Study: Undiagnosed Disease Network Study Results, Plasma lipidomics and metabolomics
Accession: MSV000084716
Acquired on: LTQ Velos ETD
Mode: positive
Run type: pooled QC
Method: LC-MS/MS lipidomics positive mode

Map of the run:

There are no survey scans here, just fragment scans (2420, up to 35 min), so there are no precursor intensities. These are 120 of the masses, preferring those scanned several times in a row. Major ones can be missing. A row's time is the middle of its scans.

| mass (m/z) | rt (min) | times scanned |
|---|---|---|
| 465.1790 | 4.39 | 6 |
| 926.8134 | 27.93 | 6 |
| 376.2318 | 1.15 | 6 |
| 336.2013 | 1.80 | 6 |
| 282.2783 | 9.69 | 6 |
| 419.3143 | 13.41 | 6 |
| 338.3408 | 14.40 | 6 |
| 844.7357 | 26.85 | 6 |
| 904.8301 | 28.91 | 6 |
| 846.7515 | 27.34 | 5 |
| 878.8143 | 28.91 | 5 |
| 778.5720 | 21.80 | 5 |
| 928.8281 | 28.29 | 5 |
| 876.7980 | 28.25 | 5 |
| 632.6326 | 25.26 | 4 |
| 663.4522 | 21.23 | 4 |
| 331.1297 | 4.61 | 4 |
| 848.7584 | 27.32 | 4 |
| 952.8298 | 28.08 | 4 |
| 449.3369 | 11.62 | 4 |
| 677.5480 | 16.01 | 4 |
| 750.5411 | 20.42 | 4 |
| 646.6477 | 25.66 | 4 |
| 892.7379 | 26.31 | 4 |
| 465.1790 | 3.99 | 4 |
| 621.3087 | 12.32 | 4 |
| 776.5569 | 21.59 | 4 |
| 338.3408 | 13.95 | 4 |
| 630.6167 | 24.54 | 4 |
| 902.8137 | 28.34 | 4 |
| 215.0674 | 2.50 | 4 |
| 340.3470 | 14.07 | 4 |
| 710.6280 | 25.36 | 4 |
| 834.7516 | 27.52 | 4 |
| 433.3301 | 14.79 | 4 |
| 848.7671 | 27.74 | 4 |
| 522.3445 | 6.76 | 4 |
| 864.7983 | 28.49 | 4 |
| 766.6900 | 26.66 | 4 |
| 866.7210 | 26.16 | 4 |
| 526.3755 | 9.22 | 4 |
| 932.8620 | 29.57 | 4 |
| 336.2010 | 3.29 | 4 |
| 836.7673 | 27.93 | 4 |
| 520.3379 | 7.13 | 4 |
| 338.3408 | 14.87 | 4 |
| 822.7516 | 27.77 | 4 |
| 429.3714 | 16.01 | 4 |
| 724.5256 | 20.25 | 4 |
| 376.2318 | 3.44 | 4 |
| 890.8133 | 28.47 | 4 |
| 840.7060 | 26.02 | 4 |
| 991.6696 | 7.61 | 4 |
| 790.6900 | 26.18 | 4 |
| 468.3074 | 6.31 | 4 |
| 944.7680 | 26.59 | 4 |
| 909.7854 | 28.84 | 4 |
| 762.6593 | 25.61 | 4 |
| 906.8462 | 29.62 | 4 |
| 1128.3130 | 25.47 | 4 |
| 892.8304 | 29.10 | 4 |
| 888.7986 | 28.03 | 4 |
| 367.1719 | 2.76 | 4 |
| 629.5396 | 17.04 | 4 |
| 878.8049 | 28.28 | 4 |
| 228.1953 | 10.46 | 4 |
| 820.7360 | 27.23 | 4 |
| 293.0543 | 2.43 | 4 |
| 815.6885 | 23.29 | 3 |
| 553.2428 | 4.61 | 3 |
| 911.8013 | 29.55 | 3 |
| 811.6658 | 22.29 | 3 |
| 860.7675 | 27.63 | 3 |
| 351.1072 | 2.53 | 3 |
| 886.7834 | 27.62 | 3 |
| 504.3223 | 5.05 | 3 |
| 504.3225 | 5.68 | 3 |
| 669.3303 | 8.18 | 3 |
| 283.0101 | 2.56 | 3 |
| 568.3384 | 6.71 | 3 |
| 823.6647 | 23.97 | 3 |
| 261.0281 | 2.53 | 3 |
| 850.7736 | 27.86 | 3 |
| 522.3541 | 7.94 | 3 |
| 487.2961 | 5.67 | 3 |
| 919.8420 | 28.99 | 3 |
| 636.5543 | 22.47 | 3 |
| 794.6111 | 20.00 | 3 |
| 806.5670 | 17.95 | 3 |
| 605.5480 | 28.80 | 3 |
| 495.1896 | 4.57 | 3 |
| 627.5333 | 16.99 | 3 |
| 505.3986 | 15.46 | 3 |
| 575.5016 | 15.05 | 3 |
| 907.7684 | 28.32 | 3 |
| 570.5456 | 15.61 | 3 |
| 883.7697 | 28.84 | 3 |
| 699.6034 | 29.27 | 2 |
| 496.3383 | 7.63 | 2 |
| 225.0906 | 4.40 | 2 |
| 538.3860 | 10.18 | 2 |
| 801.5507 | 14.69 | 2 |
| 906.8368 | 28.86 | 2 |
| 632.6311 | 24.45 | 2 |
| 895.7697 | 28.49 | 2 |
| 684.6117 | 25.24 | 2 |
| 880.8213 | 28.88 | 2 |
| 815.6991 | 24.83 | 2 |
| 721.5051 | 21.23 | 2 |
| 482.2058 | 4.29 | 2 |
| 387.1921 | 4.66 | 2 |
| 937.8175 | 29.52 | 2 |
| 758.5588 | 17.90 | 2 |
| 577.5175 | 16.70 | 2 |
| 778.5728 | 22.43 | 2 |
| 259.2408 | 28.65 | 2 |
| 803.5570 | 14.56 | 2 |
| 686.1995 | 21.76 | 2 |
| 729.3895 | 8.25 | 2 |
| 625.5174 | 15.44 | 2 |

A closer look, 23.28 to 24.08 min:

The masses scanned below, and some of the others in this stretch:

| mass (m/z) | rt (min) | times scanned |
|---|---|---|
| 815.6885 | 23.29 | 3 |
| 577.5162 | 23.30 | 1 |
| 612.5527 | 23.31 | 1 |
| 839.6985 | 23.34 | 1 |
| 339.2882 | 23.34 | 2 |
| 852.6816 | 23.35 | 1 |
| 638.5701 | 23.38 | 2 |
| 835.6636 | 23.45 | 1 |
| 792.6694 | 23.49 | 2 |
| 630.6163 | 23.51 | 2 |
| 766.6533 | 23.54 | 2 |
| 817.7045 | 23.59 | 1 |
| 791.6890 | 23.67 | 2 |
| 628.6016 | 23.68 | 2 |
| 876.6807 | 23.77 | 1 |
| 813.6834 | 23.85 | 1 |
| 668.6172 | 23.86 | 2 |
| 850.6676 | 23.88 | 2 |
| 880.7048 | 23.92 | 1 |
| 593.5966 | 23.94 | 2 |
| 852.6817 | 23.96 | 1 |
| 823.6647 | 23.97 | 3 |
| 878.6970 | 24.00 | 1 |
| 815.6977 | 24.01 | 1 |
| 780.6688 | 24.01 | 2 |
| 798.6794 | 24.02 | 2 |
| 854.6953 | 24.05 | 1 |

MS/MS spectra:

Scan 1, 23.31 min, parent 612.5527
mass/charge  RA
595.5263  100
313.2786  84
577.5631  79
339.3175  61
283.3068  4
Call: Ion formula probably C37H74NO5+.

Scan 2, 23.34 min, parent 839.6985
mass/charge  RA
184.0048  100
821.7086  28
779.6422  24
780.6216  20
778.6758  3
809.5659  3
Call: Ion formula probably C49H96N2O6P+. A better scan would help confirm this.

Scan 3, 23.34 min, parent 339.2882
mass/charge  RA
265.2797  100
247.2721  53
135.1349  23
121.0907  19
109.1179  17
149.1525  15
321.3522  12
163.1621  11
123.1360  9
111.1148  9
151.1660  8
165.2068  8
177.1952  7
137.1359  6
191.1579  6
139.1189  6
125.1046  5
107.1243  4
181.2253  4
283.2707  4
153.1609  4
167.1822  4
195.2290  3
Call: Ion formula C21H39O3+; adduct and structure open. A better scan would help confirm this.

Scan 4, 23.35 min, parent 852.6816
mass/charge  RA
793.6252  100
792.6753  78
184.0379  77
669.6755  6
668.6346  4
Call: Ion formula probably C50H95NO7P+.

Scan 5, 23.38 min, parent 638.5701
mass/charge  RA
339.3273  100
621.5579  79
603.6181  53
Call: Ion formula probably C39H76NO5+. A better scan would help confirm this. Some main peaks are unassigned, so the spectrum may be mixed.

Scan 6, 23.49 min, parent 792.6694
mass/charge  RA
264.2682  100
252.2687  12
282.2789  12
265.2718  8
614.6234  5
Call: Likely the lipid HexCer 42:2;O2 (C48H91NO8, [M+H-H2O]+). (p = 0.82).
Peaks: 252.2687: C17H34N+; 264.2682: C18H34N+; 282.2789: C18H36NO+; 614.6234: C42H80NO+

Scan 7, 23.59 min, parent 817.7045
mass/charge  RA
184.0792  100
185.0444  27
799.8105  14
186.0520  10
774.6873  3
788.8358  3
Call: Ion formula probably C47H96N2O6P+. The selected precursor is its M+2 isotope peak.

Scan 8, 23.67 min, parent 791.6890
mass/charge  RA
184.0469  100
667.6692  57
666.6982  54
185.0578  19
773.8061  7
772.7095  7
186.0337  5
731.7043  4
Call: Ion formula probably C45H94N2O6P+. The selected precursor is its M+2 isotope peak. (p = 0.60)

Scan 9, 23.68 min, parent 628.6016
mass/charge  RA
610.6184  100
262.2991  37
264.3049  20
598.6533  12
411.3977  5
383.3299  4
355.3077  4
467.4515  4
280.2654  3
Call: Ion formula C42H78NO2+; adduct and structure open. A better scan would help confirm this. Some main peaks are unassigned, so the spectrum may be mixed.

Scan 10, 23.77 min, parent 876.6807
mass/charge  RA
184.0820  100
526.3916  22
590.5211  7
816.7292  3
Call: Ion formula probably C52H95NO7P+. A better scan would help confirm this.

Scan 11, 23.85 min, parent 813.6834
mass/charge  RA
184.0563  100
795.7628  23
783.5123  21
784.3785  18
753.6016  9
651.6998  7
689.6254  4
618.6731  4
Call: Ion formula probably C47H94N2O6P+. A better scan would help confirm this. Some main peaks are unassigned, so the spectrum may be mixed.

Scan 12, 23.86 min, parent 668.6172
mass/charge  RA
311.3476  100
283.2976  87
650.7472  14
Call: Ion formula probably C41H82NO5+. A better scan would help confirm this.

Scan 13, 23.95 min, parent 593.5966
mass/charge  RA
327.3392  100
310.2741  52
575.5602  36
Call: Ion formula probably C38H77N2O2+.

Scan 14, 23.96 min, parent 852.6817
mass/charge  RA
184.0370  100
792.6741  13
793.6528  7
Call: Likely the lipid PC O-42:4 (C50H94NO7P, [M+H]+). A better scan would help confirm this. (p = 0.72).
Peaks: 184.0370: C4H11NO5P+; 792.6741: C49H93O5P+•

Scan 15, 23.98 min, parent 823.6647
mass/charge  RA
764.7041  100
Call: Ion formula C46H93N2NaO6P+; adduct and structure open. A better scan would help confirm this.

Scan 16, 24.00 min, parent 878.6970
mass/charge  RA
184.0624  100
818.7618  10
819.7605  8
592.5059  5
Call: Ion formula probably C52H97NO7P+. A better scan would help confirm this. Some main peaks are unassigned, so the spectrum may be mixed.

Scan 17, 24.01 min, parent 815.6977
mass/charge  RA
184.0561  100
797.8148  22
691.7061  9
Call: Ion formula C47H96N2O6P+; adduct and structure open. Some main peaks are unassigned, so the spectrum may be mixed.

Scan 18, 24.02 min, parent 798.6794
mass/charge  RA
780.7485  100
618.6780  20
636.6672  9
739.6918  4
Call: Ion formula C47H92NO8+; adduct and structure open. A better scan would help confirm this. Some main peaks are unassigned, so the spectrum may be mixed.

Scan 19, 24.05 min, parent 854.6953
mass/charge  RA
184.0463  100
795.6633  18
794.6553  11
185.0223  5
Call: Ion formula probably C50H97NO7P+. A better scan would help confirm this.

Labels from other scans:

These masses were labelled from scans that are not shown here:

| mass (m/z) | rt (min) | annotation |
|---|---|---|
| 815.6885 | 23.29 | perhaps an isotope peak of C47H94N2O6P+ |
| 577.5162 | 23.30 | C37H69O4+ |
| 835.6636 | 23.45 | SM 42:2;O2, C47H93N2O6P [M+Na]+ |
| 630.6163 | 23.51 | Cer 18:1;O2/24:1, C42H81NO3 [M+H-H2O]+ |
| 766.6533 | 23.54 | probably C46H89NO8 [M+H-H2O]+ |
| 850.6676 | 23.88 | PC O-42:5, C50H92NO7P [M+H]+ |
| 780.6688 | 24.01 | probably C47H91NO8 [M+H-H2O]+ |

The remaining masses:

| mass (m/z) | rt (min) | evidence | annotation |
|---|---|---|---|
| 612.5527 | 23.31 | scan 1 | tentatively C37H74NO5+ |
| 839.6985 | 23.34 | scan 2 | tentatively C49H96N2O6P+ |
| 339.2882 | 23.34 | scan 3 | probably C21H39O3+ |
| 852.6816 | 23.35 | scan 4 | tentatively C50H95NO7P+ |
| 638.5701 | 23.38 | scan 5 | tentatively C39H76NO5+ (the spectrum may be mixed) |
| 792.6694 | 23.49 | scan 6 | likely HexCer 42:2;O2, C48H91NO8 [M+H-H2O]+ |
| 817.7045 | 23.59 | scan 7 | perhaps an isotope peak of C47H96N2O6P+ |
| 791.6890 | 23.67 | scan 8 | perhaps an isotope peak of C45H94N2O6P+ |
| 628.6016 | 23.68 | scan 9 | probably C42H78NO2+ (the spectrum may be mixed) |
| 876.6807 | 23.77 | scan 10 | tentatively C52H95NO7P+ |
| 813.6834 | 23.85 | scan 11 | tentatively C47H94N2O6P+ (the spectrum may be mixed) |
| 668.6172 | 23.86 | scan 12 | tentatively C41H82NO5+ |
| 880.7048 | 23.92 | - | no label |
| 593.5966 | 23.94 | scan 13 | tentatively C38H77N2O2+ |
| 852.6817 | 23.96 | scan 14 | likely PC O-42:4, C50H94NO7P [M+H]+ |
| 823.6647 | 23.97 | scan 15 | probably C46H93N2NaO6P+ |
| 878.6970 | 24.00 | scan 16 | tentatively C52H97NO7P+ (the spectrum may be mixed) |
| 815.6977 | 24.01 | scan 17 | probably C47H96N2O6P+ (the spectrum may be mixed) |
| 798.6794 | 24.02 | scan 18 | probably C47H92NO8+ (the spectrum may be mixed) |
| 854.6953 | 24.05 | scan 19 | tentatively C50H97NO7P+ |